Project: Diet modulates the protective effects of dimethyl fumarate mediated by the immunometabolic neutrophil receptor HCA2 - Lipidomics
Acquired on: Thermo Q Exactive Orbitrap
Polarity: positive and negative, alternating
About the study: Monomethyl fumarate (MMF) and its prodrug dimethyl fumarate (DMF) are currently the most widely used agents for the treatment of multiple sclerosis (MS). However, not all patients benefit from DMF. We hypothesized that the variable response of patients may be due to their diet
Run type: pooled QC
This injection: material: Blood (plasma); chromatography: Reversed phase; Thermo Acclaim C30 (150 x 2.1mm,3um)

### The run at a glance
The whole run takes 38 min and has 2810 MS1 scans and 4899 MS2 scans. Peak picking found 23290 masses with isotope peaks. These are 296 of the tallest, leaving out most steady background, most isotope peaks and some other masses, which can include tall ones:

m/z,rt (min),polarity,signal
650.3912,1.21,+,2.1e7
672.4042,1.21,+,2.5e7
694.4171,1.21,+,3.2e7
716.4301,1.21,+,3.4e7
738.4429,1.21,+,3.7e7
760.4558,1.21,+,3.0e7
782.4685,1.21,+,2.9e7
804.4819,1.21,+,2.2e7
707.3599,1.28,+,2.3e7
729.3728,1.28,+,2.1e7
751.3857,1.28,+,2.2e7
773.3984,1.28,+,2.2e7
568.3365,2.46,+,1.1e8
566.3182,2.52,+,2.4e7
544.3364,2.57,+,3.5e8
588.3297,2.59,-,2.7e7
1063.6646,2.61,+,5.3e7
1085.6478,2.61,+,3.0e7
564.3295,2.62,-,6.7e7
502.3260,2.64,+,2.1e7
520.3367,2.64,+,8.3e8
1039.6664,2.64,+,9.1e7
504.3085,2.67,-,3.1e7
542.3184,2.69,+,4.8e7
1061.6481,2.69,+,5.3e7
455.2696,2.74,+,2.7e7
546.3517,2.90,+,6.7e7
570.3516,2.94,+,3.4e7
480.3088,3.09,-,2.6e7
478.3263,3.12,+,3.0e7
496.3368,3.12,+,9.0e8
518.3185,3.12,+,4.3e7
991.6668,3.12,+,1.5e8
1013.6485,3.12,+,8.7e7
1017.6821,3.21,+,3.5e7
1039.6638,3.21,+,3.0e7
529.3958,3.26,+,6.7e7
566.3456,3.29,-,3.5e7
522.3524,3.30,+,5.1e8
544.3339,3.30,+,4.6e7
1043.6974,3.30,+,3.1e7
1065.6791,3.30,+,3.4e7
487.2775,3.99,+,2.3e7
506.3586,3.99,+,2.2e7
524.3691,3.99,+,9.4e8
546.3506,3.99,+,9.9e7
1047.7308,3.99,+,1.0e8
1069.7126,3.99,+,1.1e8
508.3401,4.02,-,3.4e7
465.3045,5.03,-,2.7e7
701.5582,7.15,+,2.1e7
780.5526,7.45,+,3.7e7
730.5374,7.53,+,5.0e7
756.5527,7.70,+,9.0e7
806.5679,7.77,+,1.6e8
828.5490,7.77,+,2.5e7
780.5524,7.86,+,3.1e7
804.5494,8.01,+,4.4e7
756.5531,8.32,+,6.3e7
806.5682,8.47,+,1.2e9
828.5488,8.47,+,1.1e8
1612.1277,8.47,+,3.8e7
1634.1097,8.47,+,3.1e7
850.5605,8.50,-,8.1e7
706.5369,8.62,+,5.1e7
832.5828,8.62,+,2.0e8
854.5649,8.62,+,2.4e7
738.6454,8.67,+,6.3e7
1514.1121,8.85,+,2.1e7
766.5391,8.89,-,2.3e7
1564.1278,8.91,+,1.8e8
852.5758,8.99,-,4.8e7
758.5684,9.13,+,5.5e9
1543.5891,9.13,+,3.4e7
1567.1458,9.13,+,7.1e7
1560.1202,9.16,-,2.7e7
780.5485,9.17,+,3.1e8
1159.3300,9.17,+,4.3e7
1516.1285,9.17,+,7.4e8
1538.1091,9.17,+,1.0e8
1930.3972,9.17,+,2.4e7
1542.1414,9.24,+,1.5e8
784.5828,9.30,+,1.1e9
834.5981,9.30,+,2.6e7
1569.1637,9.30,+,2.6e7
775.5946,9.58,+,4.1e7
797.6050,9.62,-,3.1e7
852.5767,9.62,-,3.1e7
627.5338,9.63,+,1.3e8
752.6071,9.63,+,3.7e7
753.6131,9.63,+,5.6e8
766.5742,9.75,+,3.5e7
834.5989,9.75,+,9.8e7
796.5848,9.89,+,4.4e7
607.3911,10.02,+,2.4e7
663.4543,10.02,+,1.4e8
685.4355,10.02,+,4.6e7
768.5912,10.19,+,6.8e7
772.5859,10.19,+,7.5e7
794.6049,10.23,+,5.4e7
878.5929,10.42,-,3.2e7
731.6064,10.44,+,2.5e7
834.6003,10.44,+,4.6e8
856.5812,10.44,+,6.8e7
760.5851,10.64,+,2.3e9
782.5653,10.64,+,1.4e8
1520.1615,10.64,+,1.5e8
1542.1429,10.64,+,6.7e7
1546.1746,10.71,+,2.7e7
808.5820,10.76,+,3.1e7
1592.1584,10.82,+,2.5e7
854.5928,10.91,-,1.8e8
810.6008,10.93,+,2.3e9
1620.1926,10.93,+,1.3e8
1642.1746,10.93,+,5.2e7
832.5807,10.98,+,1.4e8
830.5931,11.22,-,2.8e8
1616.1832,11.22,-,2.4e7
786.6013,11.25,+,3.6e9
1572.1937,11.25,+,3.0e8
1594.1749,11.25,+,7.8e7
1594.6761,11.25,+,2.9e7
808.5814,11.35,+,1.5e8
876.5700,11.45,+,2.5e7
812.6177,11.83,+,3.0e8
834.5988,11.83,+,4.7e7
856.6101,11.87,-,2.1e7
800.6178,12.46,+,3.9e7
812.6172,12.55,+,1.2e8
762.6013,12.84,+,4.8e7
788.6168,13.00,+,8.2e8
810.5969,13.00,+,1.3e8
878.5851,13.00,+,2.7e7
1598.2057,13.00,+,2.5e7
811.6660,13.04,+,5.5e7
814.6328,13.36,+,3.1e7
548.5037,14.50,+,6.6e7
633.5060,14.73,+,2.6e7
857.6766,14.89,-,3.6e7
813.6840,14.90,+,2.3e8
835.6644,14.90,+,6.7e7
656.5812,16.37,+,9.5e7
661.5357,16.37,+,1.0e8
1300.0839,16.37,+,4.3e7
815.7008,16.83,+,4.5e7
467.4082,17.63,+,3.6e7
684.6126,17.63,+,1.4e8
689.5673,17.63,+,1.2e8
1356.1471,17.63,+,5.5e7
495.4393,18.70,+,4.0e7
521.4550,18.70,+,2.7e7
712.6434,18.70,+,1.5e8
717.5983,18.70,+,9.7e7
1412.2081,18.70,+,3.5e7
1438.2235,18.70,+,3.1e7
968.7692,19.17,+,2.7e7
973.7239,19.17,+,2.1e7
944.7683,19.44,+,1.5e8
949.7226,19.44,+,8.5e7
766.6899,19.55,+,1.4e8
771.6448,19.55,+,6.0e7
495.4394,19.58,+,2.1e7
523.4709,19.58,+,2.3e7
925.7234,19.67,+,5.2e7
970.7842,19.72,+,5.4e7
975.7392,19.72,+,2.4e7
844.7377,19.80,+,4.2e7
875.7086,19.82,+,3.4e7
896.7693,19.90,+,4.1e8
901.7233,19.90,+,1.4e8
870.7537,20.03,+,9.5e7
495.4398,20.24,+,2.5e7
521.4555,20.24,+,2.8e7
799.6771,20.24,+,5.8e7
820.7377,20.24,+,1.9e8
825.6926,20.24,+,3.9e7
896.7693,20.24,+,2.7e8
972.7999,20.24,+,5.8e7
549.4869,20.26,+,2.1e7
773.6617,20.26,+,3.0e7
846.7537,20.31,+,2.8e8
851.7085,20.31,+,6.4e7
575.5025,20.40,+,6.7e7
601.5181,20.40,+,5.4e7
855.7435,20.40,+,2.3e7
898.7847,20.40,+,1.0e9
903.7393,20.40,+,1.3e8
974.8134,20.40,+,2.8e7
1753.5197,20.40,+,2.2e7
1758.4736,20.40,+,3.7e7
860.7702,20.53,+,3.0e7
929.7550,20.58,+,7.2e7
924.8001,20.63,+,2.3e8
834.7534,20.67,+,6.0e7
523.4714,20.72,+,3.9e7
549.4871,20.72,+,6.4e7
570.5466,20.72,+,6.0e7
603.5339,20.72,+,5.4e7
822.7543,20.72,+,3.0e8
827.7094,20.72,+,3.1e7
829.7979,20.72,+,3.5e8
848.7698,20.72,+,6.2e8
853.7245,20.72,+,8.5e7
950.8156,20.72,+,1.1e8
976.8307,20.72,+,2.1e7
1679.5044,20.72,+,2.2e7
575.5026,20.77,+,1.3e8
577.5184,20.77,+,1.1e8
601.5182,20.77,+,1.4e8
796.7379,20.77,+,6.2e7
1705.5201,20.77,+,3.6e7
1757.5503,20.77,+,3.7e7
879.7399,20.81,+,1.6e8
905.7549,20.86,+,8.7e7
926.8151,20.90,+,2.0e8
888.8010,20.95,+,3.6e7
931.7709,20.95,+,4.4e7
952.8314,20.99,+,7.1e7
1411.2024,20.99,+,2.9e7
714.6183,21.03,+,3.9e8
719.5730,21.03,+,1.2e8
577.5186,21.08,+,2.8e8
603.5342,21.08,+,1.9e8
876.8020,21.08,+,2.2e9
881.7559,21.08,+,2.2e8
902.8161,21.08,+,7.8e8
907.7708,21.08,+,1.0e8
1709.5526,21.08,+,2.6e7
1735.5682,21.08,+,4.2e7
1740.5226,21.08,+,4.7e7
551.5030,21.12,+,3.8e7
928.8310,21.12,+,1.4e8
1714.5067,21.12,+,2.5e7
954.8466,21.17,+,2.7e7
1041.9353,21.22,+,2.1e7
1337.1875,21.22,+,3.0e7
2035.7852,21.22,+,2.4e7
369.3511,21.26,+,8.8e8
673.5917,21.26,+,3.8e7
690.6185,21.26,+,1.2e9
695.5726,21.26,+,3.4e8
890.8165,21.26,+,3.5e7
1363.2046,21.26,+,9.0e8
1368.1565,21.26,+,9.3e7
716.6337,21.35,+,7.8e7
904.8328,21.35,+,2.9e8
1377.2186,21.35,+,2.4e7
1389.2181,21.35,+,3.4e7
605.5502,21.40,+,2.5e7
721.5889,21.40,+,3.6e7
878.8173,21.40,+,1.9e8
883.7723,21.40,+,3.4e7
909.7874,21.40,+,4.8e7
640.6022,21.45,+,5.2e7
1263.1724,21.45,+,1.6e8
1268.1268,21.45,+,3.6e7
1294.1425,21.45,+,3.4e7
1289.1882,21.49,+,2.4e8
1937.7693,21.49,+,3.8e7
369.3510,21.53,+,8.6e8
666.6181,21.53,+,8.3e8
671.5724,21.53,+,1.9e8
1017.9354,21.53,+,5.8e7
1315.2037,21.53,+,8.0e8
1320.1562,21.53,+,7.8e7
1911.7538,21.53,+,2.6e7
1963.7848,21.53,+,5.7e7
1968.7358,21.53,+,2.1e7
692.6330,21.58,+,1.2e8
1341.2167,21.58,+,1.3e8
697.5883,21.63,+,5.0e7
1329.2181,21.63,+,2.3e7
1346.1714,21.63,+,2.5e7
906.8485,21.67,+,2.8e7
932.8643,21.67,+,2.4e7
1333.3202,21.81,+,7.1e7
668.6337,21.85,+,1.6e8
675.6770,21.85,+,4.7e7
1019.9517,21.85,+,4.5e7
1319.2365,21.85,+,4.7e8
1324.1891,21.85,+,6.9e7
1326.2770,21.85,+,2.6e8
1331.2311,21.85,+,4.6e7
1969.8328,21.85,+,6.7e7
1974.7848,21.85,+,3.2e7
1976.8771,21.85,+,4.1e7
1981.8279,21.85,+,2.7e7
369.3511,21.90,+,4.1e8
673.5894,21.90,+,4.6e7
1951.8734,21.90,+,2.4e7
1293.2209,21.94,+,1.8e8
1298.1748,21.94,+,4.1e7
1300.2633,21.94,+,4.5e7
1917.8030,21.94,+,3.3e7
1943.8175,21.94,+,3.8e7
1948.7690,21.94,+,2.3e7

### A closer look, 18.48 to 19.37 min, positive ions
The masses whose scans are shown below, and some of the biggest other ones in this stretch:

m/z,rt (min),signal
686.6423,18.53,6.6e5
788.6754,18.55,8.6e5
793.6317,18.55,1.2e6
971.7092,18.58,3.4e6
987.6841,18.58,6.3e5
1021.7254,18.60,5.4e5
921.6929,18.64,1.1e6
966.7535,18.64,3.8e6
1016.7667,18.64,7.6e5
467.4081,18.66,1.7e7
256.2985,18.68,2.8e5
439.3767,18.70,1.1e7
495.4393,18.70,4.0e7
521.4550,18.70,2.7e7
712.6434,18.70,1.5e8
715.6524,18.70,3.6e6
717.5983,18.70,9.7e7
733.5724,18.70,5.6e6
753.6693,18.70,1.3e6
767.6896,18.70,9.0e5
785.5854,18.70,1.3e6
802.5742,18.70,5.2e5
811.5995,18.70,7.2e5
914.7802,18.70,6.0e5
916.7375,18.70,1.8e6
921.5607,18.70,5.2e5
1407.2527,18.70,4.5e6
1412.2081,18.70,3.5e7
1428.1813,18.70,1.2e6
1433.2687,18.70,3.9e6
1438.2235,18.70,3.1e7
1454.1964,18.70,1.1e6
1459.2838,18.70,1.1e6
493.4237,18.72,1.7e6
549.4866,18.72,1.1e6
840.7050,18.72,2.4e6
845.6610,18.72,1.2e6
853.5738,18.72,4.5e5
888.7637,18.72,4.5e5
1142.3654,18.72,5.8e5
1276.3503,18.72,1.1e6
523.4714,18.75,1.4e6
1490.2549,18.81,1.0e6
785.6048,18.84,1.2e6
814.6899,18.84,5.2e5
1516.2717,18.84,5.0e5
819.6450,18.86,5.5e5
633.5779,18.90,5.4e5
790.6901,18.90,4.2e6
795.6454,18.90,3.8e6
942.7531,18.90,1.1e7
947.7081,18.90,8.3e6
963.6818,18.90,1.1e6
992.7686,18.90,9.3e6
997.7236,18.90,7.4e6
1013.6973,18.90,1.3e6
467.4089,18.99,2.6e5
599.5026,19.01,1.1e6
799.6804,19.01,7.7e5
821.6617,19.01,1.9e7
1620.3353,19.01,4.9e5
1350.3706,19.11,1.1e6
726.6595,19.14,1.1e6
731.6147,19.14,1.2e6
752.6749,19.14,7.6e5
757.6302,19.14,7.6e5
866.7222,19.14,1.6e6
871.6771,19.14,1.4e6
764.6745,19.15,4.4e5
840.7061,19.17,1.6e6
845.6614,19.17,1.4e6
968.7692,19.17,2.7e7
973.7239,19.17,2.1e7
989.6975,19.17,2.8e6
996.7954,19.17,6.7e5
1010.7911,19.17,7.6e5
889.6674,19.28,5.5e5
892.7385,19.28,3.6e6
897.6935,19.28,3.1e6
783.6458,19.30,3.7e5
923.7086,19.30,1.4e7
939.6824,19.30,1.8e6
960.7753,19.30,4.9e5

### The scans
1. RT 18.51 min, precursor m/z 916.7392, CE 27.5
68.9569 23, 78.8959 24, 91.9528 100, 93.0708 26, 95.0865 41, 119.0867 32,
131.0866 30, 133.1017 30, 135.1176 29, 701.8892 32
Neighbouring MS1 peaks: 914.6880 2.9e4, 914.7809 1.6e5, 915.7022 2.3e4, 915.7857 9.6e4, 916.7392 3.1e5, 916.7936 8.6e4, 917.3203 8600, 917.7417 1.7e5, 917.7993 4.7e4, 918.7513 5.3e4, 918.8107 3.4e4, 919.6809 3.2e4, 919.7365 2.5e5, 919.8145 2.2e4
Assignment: Best ion formula, uncertain: C59H98NO6+. Much of the strong signal is not assigned to this ion.

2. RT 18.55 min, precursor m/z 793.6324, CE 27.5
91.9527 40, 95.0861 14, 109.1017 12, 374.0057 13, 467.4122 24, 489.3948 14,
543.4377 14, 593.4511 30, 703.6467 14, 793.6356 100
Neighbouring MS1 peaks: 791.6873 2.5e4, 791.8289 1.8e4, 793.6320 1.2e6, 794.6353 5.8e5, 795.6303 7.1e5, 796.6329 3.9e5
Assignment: Ion formula C49H86NaO6+; adduct and structure open. Another ion of the same compound would help confirm this.

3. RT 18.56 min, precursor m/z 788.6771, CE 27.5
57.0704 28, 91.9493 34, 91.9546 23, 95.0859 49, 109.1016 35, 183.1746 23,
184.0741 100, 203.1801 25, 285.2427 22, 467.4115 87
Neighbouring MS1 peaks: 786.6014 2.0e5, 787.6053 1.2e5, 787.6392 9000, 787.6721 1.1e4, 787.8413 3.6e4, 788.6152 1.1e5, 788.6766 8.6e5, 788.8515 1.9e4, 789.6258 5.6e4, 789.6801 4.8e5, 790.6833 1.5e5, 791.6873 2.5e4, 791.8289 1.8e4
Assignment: Formula: undetermined. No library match.

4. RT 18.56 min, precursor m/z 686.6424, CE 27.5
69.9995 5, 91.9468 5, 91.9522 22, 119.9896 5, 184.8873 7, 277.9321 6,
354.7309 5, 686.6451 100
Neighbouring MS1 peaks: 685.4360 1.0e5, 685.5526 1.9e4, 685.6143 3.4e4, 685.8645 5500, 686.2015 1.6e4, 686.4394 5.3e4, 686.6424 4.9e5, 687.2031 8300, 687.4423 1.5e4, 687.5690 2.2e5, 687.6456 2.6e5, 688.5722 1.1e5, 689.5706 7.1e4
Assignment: Likely inorganic or metal-containing ion. Estimated probability 0.65.

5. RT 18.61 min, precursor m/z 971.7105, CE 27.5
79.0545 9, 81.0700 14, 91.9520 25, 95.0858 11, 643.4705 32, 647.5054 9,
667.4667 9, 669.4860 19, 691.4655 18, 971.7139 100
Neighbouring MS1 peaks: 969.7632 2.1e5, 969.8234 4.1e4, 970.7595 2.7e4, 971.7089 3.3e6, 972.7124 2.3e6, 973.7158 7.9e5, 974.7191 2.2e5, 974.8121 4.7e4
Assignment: C63H96NaO6+; most likely C63H96O6 as [M+Na]+. No structure assigned. Estimated probability 0.91.
Peak assignments:
79.0545 C6H7+
81.0700 C6H9+
95.0858 C7H11+
667.4667 C43H64NaO4+
971.7139 C63H96NaO6+ precursor

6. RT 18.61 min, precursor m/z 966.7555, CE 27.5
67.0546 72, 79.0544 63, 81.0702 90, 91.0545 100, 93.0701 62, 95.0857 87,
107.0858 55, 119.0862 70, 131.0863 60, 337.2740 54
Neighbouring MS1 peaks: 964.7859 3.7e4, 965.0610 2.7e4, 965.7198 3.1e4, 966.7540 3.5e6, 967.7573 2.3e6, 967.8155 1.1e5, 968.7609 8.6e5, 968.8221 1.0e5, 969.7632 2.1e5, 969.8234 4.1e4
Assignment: Ion formula C63H100NO6+; adduct and structure open. Estimated probability 1.00. Class: Glycerolipids.
Peak assignments:
67.0546 C5H7+
79.0544 C6H7+
81.0702 C6H9+
91.0545 C7H7+
93.0701 C7H9+
95.0857 C7H11+
107.0858 C8H11+
119.0862 C9H11+
131.0863 C10H11+
337.2740 C21H37O3+

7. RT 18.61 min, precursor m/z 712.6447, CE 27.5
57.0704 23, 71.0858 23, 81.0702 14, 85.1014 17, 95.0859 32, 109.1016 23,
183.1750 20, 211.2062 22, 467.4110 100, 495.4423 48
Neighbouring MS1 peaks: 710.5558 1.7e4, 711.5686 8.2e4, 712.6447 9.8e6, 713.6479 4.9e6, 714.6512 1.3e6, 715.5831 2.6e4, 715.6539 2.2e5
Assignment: Lipid: TG 40:0 (C43H82O6, [M+NH4]+).
Peak assignments:
57.0704 C4H9+
71.0858 C5H11+
81.0702 C6H9+
85.1014 C6H13+
95.0859 C7H11+
109.1016 C8H13+
183.1750 C12H23O+
211.2062 C14H27O+
467.4110 C29H55O4+
495.4423 C31H59O4+

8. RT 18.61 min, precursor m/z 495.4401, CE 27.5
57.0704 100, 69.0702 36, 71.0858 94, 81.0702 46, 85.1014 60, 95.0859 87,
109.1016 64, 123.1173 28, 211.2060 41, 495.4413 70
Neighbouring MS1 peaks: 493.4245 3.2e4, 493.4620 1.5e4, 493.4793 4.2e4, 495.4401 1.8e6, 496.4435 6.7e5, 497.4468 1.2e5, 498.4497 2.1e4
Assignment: Best ion formula, uncertain: C31H59O4+.
Peak assignments:
57.0704 C4H9+
69.0702 C5H9+
71.0858 C5H11+
81.0702 C6H9+
85.1014 C6H13+
95.0859 C7H11+
109.1016 C8H13+
123.1173 C9H15+
211.2060 C14H27O+
495.4413 C31H59O4+ precursor

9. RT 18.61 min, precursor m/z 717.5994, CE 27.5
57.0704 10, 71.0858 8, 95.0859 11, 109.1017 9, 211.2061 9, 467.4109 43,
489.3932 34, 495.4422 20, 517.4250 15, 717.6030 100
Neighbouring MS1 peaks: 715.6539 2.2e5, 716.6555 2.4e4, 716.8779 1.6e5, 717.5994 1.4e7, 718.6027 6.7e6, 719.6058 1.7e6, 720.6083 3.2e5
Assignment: Comes out with scan 7, and the two masses fit one molecule, C43H82O6, as [M+NH4]+ there and [M+Na]+ here. That would make the ion C43H82NaO6+.
Peak assignments:
57.0704 C4H9+
71.0858 C5H11+
95.0859 C7H11+
109.1017 C8H13+
211.2061 C14H27O+
489.3932 C29H54NaO4+
517.4250 C31H58NaO4+
717.6030 C43H82NaO6+ precursor

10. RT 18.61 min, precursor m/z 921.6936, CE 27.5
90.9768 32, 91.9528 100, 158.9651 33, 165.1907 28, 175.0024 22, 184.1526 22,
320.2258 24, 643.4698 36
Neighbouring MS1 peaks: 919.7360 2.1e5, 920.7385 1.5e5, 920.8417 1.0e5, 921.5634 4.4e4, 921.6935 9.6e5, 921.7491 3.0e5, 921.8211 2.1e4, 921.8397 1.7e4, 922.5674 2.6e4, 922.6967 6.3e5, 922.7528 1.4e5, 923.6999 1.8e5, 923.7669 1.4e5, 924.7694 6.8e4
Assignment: Best ion formula, uncertain: C59H94NaO6+. A better scan would help confirm this.

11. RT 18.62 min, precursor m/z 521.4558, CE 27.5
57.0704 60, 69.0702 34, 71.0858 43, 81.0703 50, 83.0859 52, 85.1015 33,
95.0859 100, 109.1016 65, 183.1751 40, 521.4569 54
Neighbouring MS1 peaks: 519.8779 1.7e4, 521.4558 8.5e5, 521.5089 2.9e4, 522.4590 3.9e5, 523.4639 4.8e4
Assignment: C33H61O4+; most likely C33H62O5 as [M+H-H2O]+. No structure assigned. Estimated probability 0.91.
Peak assignments:
57.0704 C4H9+
69.0702 C5H9+
71.0858 C5H11+
81.0703 C6H9+
83.0859 C6H11+
85.1015 C6H13+
95.0859 C7H11+
109.1016 C8H13+
183.1751 C12H23O+
521.4569 C33H61O4+ precursor

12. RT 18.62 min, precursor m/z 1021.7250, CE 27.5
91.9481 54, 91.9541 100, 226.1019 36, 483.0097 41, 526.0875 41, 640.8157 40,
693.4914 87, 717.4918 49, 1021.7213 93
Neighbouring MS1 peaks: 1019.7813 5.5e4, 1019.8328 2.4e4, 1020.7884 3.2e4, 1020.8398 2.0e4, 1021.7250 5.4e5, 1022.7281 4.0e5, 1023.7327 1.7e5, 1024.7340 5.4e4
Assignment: Ion formula C67H98NaO6+; adduct and structure open. Another ion of the same compound would help confirm this. Much of the strong signal is not assigned to this ion.

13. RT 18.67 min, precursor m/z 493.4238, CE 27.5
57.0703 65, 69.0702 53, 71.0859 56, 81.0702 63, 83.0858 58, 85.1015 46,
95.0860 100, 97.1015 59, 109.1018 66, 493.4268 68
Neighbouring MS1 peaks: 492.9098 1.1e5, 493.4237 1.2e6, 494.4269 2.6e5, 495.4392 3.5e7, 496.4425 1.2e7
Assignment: Best ion formula, uncertain: C31H57O4+.
Peak assignments:
57.0703 C4H9+
69.0702 C5H9+
71.0859 C5H11+
81.0702 C6H9+
83.0858 C6H11+
85.1015 C6H13+
95.0860 C7H11+
97.1015 C7H13+
109.1018 C8H13+
493.4268 C31H57O4+ precursor

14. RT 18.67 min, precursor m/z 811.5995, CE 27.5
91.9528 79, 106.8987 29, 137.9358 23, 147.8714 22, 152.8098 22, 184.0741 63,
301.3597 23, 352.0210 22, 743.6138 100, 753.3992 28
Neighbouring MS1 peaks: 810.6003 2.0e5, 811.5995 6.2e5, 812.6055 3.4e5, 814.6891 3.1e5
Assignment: Best ion formula, uncertain: C46H85NO8P+. What was isolated is the M+1 isotope of that ion.

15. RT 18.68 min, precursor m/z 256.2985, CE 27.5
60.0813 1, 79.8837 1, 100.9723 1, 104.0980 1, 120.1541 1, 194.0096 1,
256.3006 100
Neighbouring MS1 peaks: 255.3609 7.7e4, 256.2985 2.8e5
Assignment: Best ion formula, uncertain: C17H38N+.

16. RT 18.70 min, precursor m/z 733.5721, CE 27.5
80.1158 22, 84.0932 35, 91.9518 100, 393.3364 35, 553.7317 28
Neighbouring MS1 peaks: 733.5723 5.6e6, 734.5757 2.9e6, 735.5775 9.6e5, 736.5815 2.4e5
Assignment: Elutes with scan 7, and together they fit one molecule, C43H82O6, as [M+NH4]+ there and [M+K]+ here. That would make the ion C43H82KO6+.

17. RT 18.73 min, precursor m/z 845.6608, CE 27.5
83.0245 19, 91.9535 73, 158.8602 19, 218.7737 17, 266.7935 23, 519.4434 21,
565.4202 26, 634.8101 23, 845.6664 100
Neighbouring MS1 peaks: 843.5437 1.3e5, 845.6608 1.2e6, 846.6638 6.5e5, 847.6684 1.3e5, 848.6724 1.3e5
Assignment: Ion formula C53H90NaO6+; adduct and structure open. Another ion of the same compound would help confirm this. Much of the strong signal is not assigned to this ion.

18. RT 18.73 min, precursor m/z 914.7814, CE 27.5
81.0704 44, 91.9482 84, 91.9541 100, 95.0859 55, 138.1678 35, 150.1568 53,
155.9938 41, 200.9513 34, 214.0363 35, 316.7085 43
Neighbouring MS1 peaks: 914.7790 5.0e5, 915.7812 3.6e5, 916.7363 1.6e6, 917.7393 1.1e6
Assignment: Ion formula C57H104NO7+; adduct and structure open. A better scan would help confirm this. Much of the strong signal is not assigned to this ion.

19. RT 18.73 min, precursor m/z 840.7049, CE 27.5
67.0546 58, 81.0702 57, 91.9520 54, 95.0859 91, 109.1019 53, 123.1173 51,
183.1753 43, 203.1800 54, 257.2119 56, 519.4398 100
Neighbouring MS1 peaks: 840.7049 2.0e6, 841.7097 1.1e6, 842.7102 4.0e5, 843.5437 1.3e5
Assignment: C53H94NO6+; most likely C53H90O6 as [M+NH4]+. No structure assigned. Estimated probability 0.97.
Peak assignments:
67.0546 C5H7+
81.0702 C6H9+
95.0859 C7H11+
109.1019 C8H13+
123.1173 C9H15+
183.1753 C12H23O+
203.1800 C15H23+
257.2119 C15H29O3+
519.4398 C33H59O4+

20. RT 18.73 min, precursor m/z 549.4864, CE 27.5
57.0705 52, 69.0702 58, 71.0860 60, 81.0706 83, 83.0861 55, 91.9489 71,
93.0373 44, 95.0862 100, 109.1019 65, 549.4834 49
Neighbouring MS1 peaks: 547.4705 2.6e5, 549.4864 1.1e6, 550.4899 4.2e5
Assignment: Best ion formula, uncertain: C35H65O4+. Estimated probability 0.52.
Peak assignments:
57.0705 C4H9+
69.0702 C5H9+
71.0860 C5H11+
81.0706 C6H9+
83.0861 C6H11+
95.0862 C7H11+
109.1019 C8H13+
549.4834 C35H65O4+ precursor

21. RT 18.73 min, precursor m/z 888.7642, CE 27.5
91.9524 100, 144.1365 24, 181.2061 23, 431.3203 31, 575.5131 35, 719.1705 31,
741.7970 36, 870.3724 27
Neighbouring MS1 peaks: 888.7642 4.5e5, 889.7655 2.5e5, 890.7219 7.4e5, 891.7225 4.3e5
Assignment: Ion formula C55H102NO7+; adduct and structure open. A better scan would help confirm this. Much of the strong signal is not assigned to this ion.

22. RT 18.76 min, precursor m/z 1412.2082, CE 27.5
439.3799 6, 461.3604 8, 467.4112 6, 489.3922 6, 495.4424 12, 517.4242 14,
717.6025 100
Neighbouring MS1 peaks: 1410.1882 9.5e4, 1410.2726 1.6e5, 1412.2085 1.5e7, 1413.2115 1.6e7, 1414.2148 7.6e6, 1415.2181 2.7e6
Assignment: Appears at about the same time as scan 7, and the two masses fit one molecule, C43H82O6, as [M+NH4]+ there and [2M+Na]+ here. The ion is then C86H164NaO12+.

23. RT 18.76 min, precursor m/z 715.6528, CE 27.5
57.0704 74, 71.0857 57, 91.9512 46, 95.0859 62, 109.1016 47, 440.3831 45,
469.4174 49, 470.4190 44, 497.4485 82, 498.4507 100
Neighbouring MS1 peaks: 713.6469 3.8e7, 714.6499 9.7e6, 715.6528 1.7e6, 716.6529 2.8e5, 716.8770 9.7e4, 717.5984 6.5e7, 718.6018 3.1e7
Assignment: Formula: undetermined. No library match.

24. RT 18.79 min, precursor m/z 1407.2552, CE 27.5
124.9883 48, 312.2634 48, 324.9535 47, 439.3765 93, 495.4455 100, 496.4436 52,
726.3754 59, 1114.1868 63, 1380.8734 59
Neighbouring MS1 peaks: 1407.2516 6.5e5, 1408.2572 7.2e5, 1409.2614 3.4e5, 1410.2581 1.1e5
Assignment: Best ion formula, uncertain: C86H168NO12+.
Peak assignments:
439.3765 C27H51O4+
1114.1868 C76H153O3+

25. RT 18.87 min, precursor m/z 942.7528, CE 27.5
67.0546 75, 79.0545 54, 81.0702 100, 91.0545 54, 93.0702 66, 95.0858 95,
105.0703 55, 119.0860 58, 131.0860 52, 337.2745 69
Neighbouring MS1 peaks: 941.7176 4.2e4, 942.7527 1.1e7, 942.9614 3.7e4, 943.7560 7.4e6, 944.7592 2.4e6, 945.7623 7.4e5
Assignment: triacylglycerol; TG 58:11; C61H96O6; [M+NH4]+. Sum composition; the individual chains are not resolved.
Peak assignments:
67.0546 C5H7+
79.0545 C6H7+
81.0702 C6H9+
91.0545 C7H7+
93.0702 C7H9+
95.0858 C7H11+
105.0703 C8H9+
119.0860 C9H11+
131.0860 C10H11+
337.2745 C21H37O3+

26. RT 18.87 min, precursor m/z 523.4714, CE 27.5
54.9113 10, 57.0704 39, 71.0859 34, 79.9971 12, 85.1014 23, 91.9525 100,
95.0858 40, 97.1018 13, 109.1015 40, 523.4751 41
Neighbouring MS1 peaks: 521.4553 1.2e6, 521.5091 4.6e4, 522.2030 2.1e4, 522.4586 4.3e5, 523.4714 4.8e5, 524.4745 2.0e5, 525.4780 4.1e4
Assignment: Ion formula C33H63O4+; adduct and structure open. Estimated probability 0.99.
Peak assignments:
57.0704 C4H9+
71.0859 C5H11+
85.1014 C6H13+
95.0858 C7H11+
97.1018 C7H13+
109.1015 C8H13+
523.4751 C33H63O4+ precursor

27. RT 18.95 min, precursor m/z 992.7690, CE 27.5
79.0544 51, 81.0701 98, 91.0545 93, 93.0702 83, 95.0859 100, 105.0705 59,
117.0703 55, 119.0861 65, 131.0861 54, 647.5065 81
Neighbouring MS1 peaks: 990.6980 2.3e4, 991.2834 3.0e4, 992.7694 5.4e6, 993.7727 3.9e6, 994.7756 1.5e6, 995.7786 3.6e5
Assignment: C65H102NO6+; most likely C65H98O6 as [M+NH4]+. No structure assigned. Estimated probability 0.99.
Peak assignments:
79.0544 C6H7+
81.0701 C6H9+
91.0545 C7H7+
93.0702 C7H9+
95.0859 C7H11+
105.0705 C8H9+
117.0703 C9H9+
119.0861 C9H11+
131.0861 C10H11+
647.5065 C43H67O4+

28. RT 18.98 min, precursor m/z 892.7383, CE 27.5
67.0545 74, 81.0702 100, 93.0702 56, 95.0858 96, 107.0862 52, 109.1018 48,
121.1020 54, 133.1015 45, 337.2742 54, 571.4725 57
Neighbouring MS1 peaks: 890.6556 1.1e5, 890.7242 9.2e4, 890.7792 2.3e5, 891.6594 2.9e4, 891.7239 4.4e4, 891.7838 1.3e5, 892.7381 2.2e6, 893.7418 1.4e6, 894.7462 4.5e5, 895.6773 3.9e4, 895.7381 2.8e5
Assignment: Ion formula C57H98NO6+; adduct and structure open. Estimated probability 0.99.
Peak assignments:
67.0545 C5H7+
81.0702 C6H9+
93.0702 C7H9+
95.0858 C7H11+
107.0862 C8H11+
109.1018 C8H13+
121.1020 C9H13+
133.1015 C10H13+
337.2742 C21H37O3+
571.4725 C37H63O4+

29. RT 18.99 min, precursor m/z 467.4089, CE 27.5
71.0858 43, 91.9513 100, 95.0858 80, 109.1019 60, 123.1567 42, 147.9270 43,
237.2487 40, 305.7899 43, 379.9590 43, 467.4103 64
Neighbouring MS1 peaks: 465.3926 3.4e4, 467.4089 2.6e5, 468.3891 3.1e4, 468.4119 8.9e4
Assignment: Ion formula C29H55O4+; adduct and structure open. A better scan would help confirm this. Much of the strong signal is not assigned to this ion.

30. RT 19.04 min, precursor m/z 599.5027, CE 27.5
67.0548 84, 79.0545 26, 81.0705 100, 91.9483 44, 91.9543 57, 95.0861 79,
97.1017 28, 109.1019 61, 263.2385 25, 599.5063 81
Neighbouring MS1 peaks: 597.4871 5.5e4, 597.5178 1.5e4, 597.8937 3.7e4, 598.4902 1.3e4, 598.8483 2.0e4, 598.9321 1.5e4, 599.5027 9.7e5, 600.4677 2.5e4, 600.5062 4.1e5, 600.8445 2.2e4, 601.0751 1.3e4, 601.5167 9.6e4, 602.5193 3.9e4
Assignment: Best ion formula, uncertain: C39H67O4+. Estimated probability 0.71.
Peak assignments:
67.0548 C5H7+
79.0545 C6H7+
81.0705 C6H9+
95.0861 C7H11+
97.1017 C7H13+
109.1019 C8H13+
263.2385 C18H31O+
599.5063 C39H67O4+ precursor

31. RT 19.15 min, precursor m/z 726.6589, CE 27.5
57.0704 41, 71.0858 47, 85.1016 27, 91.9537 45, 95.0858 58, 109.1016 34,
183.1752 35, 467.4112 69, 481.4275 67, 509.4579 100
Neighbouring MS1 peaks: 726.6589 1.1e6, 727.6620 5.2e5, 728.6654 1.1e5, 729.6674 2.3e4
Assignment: [M+NH4]+ of TG 41:0, C44H84O6 (rule-based lipid annotation). Only the total of carbons and double bonds is known.
Peak assignments:
57.0704 C4H9+
71.0858 C5H11+
85.1016 C6H13+
95.0858 C7H11+
109.1016 C8H13+
183.1752 C12H23O+
467.4112 C29H55O4+
481.4275 C30H57O4+
509.4579 C32H61O4+

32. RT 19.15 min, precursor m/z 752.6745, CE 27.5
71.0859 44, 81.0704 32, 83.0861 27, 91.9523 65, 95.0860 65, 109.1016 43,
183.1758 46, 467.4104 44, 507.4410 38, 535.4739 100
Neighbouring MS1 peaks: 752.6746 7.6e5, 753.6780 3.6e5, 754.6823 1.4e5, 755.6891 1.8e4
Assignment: triacylglycerol; TG 43:1; C46H86O6; [M+NH4]+.
Peak assignments:
71.0859 C5H11+
81.0704 C6H9+
83.0861 C6H11+
95.0860 C7H11+
109.1016 C8H13+
183.1758 C12H23O+
467.4104 C29H55O4+
507.4410 C32H59O4+
535.4739 C34H63O4+

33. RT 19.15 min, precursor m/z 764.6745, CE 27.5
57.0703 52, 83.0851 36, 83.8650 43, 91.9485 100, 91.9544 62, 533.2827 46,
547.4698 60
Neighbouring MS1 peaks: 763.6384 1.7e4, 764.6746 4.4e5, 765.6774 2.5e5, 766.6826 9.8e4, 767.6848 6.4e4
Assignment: Best ion formula, uncertain: C47H90NO6+. Much of the strong signal is not assigned to this ion.

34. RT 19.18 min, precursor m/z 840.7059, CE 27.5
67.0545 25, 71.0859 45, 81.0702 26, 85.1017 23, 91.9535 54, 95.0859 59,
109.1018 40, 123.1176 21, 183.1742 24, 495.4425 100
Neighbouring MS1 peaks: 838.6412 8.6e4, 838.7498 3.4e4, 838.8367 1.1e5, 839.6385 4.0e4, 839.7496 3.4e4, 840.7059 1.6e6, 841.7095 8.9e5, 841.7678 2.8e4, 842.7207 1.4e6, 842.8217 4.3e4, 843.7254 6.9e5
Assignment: C53H94NO6+; most likely C53H90O6 as [M+NH4]+. No structure assigned. Estimated probability 0.90.
Peak assignments:
67.0545 C5H7+
71.0859 C5H11+
81.0702 C6H9+
85.1017 C6H13+
95.0859 C7H11+
109.1018 C8H13+
123.1176 C9H15+
183.1742 C12H23O+
495.4425 C31H59O4+

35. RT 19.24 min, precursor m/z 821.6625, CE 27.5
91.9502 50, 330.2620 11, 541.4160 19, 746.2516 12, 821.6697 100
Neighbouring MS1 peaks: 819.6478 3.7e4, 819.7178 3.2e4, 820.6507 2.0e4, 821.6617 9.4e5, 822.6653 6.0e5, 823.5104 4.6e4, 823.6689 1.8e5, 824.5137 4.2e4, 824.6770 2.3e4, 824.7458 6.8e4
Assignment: Best ion formula, uncertain: C51H90NaO6+. A better scan would help confirm this.

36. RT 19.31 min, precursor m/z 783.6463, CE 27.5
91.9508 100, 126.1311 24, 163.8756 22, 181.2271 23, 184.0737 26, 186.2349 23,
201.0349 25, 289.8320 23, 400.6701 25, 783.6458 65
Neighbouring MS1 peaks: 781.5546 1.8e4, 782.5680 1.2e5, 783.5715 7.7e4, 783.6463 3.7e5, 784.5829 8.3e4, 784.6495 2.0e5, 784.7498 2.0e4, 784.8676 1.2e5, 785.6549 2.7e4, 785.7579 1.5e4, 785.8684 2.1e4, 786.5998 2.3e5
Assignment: Ion formula C48H88NaO6+; adduct and structure open. Another ion of the same compound would help confirm this. Much of the strong signal is not assigned to this ion.

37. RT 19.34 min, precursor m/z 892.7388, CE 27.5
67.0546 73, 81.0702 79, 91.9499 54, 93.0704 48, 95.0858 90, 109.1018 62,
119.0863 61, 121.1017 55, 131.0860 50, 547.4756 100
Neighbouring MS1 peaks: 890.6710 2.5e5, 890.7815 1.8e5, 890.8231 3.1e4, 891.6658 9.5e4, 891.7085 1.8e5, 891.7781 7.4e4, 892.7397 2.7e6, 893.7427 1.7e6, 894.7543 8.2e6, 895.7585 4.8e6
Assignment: Ion formula C57H98NO6+; adduct and structure open. Estimated probability 1.00. Class: Glycerolipids.
Peak assignments:
67.0546 C5H7+
81.0702 C6H9+
93.0704 C7H9+
95.0858 C7H11+
109.1018 C8H13+
119.0863 C9H11+
121.1017 C9H13+
131.0860 C10H11+
547.4756 C35H63O4+

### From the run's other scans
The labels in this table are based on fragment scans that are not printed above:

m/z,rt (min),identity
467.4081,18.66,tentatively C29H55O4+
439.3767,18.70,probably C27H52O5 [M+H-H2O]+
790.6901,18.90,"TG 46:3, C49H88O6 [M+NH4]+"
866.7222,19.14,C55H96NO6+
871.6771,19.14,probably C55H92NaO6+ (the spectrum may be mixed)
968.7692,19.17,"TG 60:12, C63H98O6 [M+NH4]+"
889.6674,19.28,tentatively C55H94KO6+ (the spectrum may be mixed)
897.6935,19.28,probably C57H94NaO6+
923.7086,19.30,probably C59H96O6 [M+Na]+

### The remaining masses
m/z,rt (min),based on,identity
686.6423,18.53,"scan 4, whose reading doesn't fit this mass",unassigned
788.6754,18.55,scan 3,unassigned
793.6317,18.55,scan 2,probably C49H86NaO6+
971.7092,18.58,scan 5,probably C63H96O6 [M+Na]+
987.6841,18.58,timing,probably [M+K]+ of the molecule that gives 971.7092 (C63H96O6)
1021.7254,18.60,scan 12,probably C67H98NaO6+ (the spectrum may be mixed)
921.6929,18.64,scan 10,tentatively C59H94NaO6+
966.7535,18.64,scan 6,C63H100NO6+
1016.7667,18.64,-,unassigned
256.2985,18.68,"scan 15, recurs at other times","tentatively C17H38N+ (perhaps background, or a peak's tail)"
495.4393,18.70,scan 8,tentatively C31H59O4+
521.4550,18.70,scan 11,probably C33H62O5 [M+H-H2O]+
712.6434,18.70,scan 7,"TG 40:0, C43H82O6 [M+NH4]+"
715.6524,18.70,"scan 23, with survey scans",probably an isotope peak of 712.6434
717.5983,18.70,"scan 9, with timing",probably [M+Na]+ of the molecule that gives 712.6434 (TG 40:0)
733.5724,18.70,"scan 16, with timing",probably [M+K]+ of the molecule that gives 712.6434 (TG 40:0)
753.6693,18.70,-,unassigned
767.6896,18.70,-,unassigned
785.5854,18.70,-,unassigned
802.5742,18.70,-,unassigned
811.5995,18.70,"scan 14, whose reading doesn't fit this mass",unassigned
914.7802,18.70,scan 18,probably C57H104NO7+ (the spectrum may be mixed)
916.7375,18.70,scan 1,tentatively C59H98NO6+ (the spectrum may be mixed)
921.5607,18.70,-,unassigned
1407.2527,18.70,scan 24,tentatively C86H168NO12+
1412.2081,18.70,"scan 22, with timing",probably [2M+Na]+ of the molecule that gives 712.6434 (TG 40:0)
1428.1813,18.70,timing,probably [2M+K]+ of the molecule that gives 712.6434 (TG 40:0)
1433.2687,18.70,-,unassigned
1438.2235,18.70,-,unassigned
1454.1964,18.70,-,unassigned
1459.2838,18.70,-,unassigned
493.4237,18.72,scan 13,tentatively C31H57O4+
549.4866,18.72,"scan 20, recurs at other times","tentatively C35H65O4+ (perhaps background, or a peak's tail)"
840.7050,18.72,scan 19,probably C53H90O6 [M+NH4]+
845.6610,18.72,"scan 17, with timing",probably [M+Na]+ of the molecule that gives 840.7050 (C53H90O6)
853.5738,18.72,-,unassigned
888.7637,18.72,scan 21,probably C55H102NO7+ (the spectrum may be mixed)
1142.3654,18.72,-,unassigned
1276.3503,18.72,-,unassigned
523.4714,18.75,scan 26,C33H63O4+
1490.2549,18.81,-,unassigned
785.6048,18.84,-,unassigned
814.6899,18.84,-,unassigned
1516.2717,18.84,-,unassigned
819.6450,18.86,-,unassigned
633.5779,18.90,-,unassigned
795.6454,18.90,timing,probably [M+Na]+ of the molecule that gives 790.6901 (TG 46:3)
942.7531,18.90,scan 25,"TG 58:11, C61H96O6 [M+NH4]+"
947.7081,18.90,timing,probably [M+Na]+ of the molecule that gives 942.7531 (TG 58:11)
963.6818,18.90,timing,probably [M+K]+ of the molecule that gives 942.7531 (TG 58:11)
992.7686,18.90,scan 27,probably C65H98O6 [M+NH4]+
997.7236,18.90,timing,probably [M+Na]+ of the molecule that gives 992.7686 (C65H98O6)
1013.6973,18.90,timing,probably [M+K]+ of the molecule that gives 992.7686 (C65H98O6)
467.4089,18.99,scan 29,probably C29H55O4+ (the spectrum may be mixed)
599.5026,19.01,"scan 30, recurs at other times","tentatively C39H67O4+ (perhaps background, or a peak's tail)"
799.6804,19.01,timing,probably [M+H]+ of the molecule that gives 821.6617 (tentatively C51H90O6)
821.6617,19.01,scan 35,"tentatively C51H90NaO6+, which with 799.6804 and 1620.3353 fits [M+Na]+ of C51H90O6"
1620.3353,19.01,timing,probably [2M+Na]+ of the molecule that gives 821.6617 (tentatively C51H90O6)
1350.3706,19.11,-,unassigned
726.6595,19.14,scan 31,"TG 41:0, C44H84O6 [M+NH4]+"
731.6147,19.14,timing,probably [M+Na]+ of the molecule that gives 726.6595 (TG 41:0)
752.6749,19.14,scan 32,"TG 43:1, C46H86O6 [M+NH4]+"
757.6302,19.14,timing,probably [M+Na]+ of the molecule that gives 752.6749 (TG 43:1)
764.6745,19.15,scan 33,tentatively C47H90NO6+ (the spectrum may be mixed)
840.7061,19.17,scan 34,probably C53H90O6 [M+NH4]+
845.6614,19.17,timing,probably [M+Na]+ of the molecule that gives 840.7061 (C53H90O6)
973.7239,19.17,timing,probably [M+Na]+ of the molecule that gives 968.7692 (TG 60:12)
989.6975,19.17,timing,probably [M+K]+ of the molecule that gives 968.7692 (TG 60:12)
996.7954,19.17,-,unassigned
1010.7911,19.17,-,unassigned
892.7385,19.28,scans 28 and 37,C57H98NO6+
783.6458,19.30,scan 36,probably C48H88NaO6+ (the spectrum may be mixed)
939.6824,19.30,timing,probably [M+K]+ of the molecule that gives 923.7086 (C59H96O6)
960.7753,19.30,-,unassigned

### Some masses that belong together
- At 18.58 min, 2 masses probably come from one molecule, C63H96O6: 971.7092 [M+Na]+ and 987.6841 [M+K]+.
- At 18.70 min, 5 masses probably come from one molecule, TG 40:0 (C43H82O6): 712.6434 [M+NH4]+, 717.5983 [M+Na]+, 733.5724 [M+K]+, 1412.2081 [2M+Na]+ and 1428.1813 [2M+K]+.
- At 18.72 min, 2 masses probably come from one molecule, C53H90O6: 840.7050 [M+NH4]+ and 845.6610 [M+Na]+.
- At 18.90 min, 3 masses probably come from one molecule, TG 58:11 (C61H96O6): 942.7531 [M+NH4]+, 947.7081 [M+Na]+ and 963.6818 [M+K]+.
- At 18.90 min, 2 masses probably come from one molecule, TG 46:3 (C49H88O6): 790.6901 [M+NH4]+ and 795.6454 [M+Na]+.
- At 18.90 min, 3 masses probably come from one molecule, C65H98O6: 992.7686 [M+NH4]+, 997.7236 [M+Na]+ and 1013.6973 [M+K]+.
- At 19.01 min, 3 masses probably come from one molecule, C51H90O6: 821.6617 [M+Na]+, 799.6804 [M+H]+ and 1620.3353 [2M+Na]+.
- At 19.14 min, 2 masses probably come from one molecule, TG 41:0 (C44H84O6): 726.6595 [M+NH4]+ and 731.6147 [M+Na]+.
- At 19.14 min, 2 masses probably come from one molecule, TG 43:1 (C46H86O6): 752.6749 [M+NH4]+ and 757.6302 [M+Na]+.
- At 19.17 min, 3 masses probably come from one molecule, TG 60:12 (C63H98O6): 968.7692 [M+NH4]+, 973.7239 [M+Na]+ and 989.6975 [M+K]+.
- At 19.17 min, 2 masses probably come from one molecule, C53H90O6: 840.7061 [M+NH4]+ and 845.6614 [M+Na]+.
- At 19.30 min, 2 masses probably come from one molecule, C59H96O6: 923.7086 [M+Na]+ and 939.6824 [M+K]+.